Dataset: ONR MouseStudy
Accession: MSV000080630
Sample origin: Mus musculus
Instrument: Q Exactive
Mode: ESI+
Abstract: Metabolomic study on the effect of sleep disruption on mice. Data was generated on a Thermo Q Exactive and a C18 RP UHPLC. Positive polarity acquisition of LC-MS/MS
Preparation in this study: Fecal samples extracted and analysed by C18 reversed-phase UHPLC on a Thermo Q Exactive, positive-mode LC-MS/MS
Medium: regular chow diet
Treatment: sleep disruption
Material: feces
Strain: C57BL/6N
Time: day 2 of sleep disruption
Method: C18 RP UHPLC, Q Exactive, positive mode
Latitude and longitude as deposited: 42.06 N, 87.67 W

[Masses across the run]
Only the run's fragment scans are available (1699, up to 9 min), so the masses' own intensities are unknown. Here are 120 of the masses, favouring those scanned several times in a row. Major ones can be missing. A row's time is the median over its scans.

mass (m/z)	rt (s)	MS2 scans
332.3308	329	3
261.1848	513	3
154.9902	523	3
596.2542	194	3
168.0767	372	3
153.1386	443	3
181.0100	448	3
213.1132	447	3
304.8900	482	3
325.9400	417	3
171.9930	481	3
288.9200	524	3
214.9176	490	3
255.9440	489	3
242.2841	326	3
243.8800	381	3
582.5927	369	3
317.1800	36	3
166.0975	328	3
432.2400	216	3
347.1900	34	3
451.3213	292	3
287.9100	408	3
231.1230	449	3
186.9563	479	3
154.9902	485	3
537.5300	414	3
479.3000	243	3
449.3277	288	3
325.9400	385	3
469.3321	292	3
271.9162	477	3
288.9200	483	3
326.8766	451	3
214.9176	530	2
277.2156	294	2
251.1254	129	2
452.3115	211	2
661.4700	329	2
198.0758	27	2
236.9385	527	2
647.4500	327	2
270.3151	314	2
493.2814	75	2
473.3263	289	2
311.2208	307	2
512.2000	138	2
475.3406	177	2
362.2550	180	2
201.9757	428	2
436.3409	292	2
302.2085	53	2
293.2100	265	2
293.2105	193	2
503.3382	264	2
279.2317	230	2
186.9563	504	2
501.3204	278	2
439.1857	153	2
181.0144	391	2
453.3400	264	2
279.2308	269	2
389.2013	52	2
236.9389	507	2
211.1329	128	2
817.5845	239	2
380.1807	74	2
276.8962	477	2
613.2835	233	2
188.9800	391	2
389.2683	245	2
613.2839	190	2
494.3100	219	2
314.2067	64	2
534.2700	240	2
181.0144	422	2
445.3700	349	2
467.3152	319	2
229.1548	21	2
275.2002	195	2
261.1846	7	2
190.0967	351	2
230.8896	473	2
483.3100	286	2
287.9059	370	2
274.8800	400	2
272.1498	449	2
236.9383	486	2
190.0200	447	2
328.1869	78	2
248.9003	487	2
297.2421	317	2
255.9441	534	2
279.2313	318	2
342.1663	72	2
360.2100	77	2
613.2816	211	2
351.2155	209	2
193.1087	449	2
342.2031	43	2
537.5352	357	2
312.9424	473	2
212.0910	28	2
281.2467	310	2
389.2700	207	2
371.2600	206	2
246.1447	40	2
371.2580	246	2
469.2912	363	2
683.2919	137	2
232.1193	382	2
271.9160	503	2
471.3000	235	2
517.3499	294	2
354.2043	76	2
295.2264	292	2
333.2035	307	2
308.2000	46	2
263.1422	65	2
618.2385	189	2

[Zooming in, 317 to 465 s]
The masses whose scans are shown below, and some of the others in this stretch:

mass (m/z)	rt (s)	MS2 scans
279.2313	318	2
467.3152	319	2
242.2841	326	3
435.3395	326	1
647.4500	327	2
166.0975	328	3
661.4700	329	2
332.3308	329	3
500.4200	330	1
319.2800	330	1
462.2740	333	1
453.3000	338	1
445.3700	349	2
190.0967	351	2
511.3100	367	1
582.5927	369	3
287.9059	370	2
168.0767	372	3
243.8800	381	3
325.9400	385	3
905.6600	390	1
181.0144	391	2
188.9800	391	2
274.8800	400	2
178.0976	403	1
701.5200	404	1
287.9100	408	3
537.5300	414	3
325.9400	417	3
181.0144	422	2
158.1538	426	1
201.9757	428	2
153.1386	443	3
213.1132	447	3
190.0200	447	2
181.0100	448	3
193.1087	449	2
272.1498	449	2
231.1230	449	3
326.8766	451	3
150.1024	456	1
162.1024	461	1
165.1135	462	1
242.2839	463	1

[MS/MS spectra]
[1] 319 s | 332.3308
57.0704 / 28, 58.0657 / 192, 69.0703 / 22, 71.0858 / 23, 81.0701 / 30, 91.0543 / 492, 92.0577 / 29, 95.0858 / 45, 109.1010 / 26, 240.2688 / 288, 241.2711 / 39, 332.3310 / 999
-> [M]+ of C23H42N; probably Benzyl-dimethyl-tetradecylammonium, CCCCCCCCCCCCCC[N+](C)(C)Cc1ccccc1 or a near isomer. Likely class: Benzene and substituted derivatives.
Peak formulas, by exact mass:
57.0704 C4H9+
58.0657 C3H8N+
69.0703 C5H9+
71.0858 C5H11+
81.0701 C6H9+
91.0543 C7H7+
95.0858 C7H11+
109.1010 C8H13+
240.2688 C16H34N+ (C7H8 lost)
332.3310 precursor

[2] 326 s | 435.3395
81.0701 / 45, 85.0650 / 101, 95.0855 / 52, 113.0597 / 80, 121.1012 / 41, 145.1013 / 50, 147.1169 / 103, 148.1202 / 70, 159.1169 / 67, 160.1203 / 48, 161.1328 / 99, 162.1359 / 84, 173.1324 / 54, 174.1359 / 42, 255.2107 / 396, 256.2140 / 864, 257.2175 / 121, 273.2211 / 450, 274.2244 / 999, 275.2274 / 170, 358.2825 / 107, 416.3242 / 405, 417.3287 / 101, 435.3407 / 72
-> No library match. No formula scored well. Small ions: 173.1324 C13H17+, 161.1328 C12H17+, 159.1169 C12H15+, 147.1169 C11H15+, 95.0855 C7H11+.

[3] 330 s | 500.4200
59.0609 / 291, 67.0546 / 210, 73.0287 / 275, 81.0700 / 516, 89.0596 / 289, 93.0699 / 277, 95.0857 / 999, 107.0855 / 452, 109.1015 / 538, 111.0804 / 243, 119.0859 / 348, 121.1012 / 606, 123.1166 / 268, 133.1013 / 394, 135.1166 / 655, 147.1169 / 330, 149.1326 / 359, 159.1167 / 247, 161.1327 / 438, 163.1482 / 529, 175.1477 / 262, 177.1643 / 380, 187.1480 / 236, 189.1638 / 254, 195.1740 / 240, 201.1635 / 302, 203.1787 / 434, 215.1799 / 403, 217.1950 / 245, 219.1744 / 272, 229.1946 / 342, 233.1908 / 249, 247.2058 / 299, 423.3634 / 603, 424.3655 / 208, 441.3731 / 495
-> Tentative composition C25H58NO8+. Another ion of the same compound would help confirm this.
Peak formulas, by exact mass:
67.0546 C5H7+
73.0287 C3H5O2+
81.0700 C6H9+
89.0596 C4H9O2+
93.0699 C7H9+
95.0857 C7H11+
107.0855 C8H11+
109.1015 C8H13+
111.0804 C7H11O+
119.0859 C9H11+
121.1012 C9H13+
123.1166 C9H15+
133.1013 C10H13+
135.1166 C10H15+
147.1169 C11H15+
149.1326 C11H17+
159.1167 C12H15+
161.1327 C12H17+
163.1482 C12H19+
175.1477 C13H19+
177.1643 C13H21+
187.1480 C14H19+
189.1638 C14H21+
195.1740 C13H23O+
201.1635 C15H21+
203.1787 C15H23+
215.1799 C16H23+
217.1950 C16H25+
219.1744 C15H23O+
229.1946 C17H25+
233.1908 C16H25O+
247.2058 C17H27O+

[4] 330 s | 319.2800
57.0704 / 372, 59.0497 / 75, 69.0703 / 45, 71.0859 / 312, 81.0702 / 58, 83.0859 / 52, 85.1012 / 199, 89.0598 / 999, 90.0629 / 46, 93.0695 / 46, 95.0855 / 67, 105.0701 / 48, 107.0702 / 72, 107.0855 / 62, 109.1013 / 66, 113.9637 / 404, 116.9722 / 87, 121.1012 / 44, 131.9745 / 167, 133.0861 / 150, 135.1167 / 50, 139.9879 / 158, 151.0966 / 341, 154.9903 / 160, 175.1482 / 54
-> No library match. No formula scored well. Small ions: 109.1013 C8H13+, 107.0855 C8H11+, 107.0702 C4H11O3+, 95.0855 C7H11+, 89.0598 C4H9O2+, 85.1012 C6H13+, 83.0859 C6H11+, 81.0702 C6H9+, 71.0859 C5H11+, 59.0497 C3H7O+, 57.0704 C4H9+. Commonly read as 89.0598 (polyethylene glycol unit), though other structures fit.

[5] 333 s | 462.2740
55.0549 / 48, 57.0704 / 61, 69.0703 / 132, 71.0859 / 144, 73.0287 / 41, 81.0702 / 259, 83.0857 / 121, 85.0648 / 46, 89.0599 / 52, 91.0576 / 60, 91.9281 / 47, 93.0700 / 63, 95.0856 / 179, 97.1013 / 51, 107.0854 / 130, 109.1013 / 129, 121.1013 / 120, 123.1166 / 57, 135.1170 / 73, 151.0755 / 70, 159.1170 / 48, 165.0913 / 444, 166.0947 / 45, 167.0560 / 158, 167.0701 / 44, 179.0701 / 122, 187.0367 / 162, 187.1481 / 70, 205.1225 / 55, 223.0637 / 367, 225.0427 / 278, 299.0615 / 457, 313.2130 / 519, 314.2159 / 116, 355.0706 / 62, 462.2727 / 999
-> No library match. No formula scored well. Small ions: 159.1170 C12H15+, 135.1170 C10H15+, 123.1166 C9H15+, 121.1013 C9H13+, 109.1013 C8H13+, 107.0854 C8H11+, 97.1013 C7H13+, 95.0856 C7H11+, 93.0700 C7H9+, 89.0599 C4H9O2+, 83.0857 C6H11+, 81.0702 C6H9+, 73.0287 C3H5O2+, 71.0859 C5H11+, 69.0703 C5H9+, 57.0704 C4H9+, 55.0549 C4H7+.

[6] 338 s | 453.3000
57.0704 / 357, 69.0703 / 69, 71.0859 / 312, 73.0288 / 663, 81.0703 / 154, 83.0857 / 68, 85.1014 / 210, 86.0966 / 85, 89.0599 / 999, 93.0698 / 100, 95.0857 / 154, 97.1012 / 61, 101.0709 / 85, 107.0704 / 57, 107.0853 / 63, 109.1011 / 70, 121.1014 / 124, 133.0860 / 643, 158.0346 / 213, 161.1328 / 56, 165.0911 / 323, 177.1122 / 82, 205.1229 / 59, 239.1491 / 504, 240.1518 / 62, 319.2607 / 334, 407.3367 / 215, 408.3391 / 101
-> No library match. No formula scored well. Small ions: 161.1328 C12H17+, 121.1014 C9H13+, 109.1011 C8H13+, 107.0853 C8H11+, 107.0704 C4H11O3+, 101.0709 C4H9N2O+, 97.1012 C7H13+, 95.0857 C7H11+, 93.0698 C7H9+, 89.0599 C4H9O2+, 86.0966 C5H12N+, 85.1014 C6H13+, 83.0857 C6H11+, 81.0703 C6H9+, 73.0288 C3H5O2+, 71.0859 C5H11+, 69.0703 C5H9+, 57.0704 C4H9+. Commonly read as 89.0599 (polyethylene glycol unit), though other structures fit.

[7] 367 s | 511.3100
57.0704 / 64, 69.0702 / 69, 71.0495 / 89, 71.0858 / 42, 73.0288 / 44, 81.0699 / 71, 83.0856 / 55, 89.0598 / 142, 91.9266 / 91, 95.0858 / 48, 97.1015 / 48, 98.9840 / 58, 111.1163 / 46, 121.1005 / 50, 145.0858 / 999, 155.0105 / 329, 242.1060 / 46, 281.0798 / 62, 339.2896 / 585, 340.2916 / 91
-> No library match. No formula scored well. Small ions: 89.0598 C4H9O2+, 83.0856 C6H11+, 81.0699 C6H9+, 69.0702 C5H9+, 57.0704 C4H9+.

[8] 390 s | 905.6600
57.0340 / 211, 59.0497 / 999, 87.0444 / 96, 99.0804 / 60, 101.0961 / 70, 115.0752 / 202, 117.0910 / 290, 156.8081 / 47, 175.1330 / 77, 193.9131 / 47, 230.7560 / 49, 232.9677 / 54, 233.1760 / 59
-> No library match. No formula scored well. Small ions: 87.0444 C4H7O2+, 59.0497 C3H7O+, 57.0340 C3H5O+.

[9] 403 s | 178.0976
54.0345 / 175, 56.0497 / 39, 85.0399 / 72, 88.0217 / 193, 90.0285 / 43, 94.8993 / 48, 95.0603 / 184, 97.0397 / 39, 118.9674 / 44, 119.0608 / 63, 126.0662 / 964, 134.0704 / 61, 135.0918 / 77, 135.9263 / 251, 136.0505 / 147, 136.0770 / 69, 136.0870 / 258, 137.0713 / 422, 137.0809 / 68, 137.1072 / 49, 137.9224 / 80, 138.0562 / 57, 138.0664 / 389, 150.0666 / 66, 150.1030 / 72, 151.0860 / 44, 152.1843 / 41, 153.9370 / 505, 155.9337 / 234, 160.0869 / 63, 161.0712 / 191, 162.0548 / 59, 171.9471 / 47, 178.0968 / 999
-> The ion is C9H12N3O+.
Peak formulas, by exact mass:
54.0345 C3H4N+
56.0497 C3H6N+
85.0399 C3H5N2O+ (C6H7N lost)
95.0603 C5H7N2+ (C4H5NO lost)
97.0397 C4H5N2O+ (C5H7N lost)
119.0608 C7H7N2+ (C2H5NO lost)
126.0662 C5H8N3O+ (C4H4 lost)
134.0704 C7H8N3+ (C2H4O lost)
135.0918 C8H11N2+ (HNCO lost)
136.0505 C6H6N3O+ (C3H6 lost)
136.0770 C8H10NO+ (CH2N2 lost)
136.0870 C7H10N3+ (C2H2O lost)
137.0713 C7H9N2O+ (C2H3N lost)
138.0664 C6H8N3O+ (C3H4 lost)
150.0666 C7H8N3O+ (C2H4 lost)
150.1030 C8H12N3+ (CO lost)
151.0860 C8H11N2O+ (HCN lost)
160.0869 C9H10N3+ (H2O lost)
161.0712 C9H9N2O+ (NH3 lost)
178.0968 precursor

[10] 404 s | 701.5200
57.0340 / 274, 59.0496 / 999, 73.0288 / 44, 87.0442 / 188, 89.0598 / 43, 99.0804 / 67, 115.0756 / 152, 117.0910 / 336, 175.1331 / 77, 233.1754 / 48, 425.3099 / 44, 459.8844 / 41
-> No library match. Formula candidates: C39H73O10+ 0.31. Small ions: 87.0442 C4H7O2+, 59.0496 C3H7O+, 57.0340 C3H5O+.

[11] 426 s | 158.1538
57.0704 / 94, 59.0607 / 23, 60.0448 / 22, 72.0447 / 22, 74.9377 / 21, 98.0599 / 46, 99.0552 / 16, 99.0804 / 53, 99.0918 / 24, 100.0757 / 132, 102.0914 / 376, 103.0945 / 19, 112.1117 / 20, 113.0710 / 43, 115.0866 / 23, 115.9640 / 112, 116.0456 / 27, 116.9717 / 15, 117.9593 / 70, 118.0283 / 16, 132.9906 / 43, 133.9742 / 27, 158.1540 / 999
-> C9H20NO+; most likely C9H19NO as [M+H]+. No structure assigned.
Peak formulas, by exact mass:
57.0704 C4H9+
60.0448 C2H6NO+ (C7H14 lost)
72.0447 C3H6NO+ (C6H14 lost)
99.0804 C6H11O+ (C3H9N lost)
100.0757 C5H10NO+ (C4H10 lost)
102.0914 C5H12NO+ (C4H8 lost)
112.1117 C7H14N+ (C2H6O lost)
158.1540 precursor

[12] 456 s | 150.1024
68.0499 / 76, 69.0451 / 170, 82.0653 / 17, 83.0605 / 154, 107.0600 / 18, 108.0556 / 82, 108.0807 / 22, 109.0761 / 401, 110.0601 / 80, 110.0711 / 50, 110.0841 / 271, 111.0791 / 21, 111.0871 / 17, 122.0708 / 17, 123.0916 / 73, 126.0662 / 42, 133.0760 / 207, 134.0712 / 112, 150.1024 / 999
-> The ion is C8H12N3+.
Peak formulas, by exact mass:
68.0499 C4H6N+ (C4H6N2 lost)
69.0451 C3H5N2+ (C5H7N lost)
82.0653 C5H8N+ (C3H4N2 lost)
83.0605 C4H7N2+ (C4H5N lost)
107.0600 C6H7N2+ (C2H5N lost)
108.0556 C5H6N3+ (C3H6 lost)
108.0807 C7H10N+ (CH2N2 lost)
109.0761 C6H9N2+ (C2H3N lost)
110.0711 C5H8N3+ (C3H4 lost)
122.0708 C6H8N3+ (C2H4 lost)
123.0916 C7H11N2+ (HCN lost)
133.0760 C8H9N2+ (NH3 lost)
134.0712 C7H8N3+ (CH4 lost)
150.1024 precursor

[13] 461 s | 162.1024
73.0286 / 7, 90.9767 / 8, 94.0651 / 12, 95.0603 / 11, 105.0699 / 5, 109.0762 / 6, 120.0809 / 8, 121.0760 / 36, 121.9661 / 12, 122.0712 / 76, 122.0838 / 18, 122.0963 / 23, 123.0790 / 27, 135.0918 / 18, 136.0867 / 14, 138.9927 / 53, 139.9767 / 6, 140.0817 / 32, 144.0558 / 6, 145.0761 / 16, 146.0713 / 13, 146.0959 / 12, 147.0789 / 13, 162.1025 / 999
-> The ion is C9H12N3+.
Peak formulas, by exact mass:
94.0651 C6H8N+ (C3H4N2 lost)
95.0603 C5H7N2+ (C4H5N lost)
105.0699 C8H9+ (CH3N3 lost)
109.0762 C6H9N2+ (C3H3N lost)
120.0809 C8H10N+ (CH2N2 lost)
121.0760 C7H9N2+ (C2H3N lost)
122.0712 C6H8N3+ (C3H4 lost)
122.0963 C8H12N+ (CN2 lost)
135.0918 C8H11N2+ (HCN lost)
136.0867 C7H10N3+ (C2H2 lost)
145.0761 C9H9N2+ (NH3 lost)
146.0713 C8H8N3+ (CH4 lost)
162.1025 precursor

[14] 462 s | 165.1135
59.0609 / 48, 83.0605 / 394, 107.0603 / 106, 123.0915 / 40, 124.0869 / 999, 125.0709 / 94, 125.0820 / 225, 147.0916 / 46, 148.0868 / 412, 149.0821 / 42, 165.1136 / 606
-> The ion is C8H13N4+.
Peak formulas, by exact mass:
59.0609 C2H7N2+
83.0605 C4H7N2+ (C4H6N2 lost)
107.0603 C6H7N2+ (C2H6N2 lost)
123.0915 C7H11N2+ (CH2N2 lost)
124.0869 C6H10N3+ (C2H3N lost)
125.0820 C5H9N4+ (C3H4 lost)
148.0868 C8H10N3+ (NH3 lost)
149.0821 C7H9N4+ (CH4 lost)
165.1136 precursor

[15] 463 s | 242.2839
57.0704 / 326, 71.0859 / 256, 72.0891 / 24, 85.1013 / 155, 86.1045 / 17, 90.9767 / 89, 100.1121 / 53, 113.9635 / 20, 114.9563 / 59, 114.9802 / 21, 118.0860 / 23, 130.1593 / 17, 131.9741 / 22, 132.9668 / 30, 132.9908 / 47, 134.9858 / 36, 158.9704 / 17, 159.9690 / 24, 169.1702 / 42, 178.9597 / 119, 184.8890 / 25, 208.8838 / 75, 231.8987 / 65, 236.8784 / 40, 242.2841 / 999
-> The ion is C16H36N+.
Peak formulas, by exact mass:
57.0704 C4H9+
71.0859 C5H11+
85.1013 C6H13+
100.1121 C6H14N+
130.1593 C8H20N+
242.2841 precursor

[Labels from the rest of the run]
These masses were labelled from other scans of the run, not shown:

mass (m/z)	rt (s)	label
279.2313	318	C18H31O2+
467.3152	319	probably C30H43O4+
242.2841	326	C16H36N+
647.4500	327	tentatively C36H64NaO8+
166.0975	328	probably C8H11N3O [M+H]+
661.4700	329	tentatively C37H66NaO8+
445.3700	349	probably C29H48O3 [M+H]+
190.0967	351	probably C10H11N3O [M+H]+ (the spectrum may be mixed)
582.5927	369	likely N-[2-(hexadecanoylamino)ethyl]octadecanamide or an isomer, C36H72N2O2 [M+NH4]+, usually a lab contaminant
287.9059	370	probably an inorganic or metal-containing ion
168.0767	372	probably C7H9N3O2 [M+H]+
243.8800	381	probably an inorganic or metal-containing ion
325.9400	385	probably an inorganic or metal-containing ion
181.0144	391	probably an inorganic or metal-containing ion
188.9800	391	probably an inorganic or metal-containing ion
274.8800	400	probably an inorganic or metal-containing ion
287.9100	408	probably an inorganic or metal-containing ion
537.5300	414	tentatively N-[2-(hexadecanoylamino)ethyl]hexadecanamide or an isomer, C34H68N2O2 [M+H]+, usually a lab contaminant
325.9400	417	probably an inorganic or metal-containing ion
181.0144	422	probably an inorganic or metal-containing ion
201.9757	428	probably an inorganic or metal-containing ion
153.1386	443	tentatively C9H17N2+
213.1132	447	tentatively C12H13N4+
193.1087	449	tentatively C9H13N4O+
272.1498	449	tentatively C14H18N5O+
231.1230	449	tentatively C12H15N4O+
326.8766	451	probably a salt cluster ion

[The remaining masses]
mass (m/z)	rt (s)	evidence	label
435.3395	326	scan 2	unlabelled
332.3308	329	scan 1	likely Benzyl-dimethyl-tetradecylammonium or an isomer, C23H42N [M]+, usually a lab contaminant
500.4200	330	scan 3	tentatively C25H58NO8+
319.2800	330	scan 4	unlabelled
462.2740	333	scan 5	unlabelled
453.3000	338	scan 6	unlabelled
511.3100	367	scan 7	unlabelled
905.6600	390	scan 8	unlabelled
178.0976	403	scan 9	C9H12N3O+
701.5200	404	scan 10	unlabelled
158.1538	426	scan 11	probably C9H19NO [M+H]+
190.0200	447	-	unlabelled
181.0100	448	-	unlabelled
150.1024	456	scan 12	C8H12N3+
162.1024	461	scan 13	C9H12N3+
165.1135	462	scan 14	C8H13N4+
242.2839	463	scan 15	C16H36N+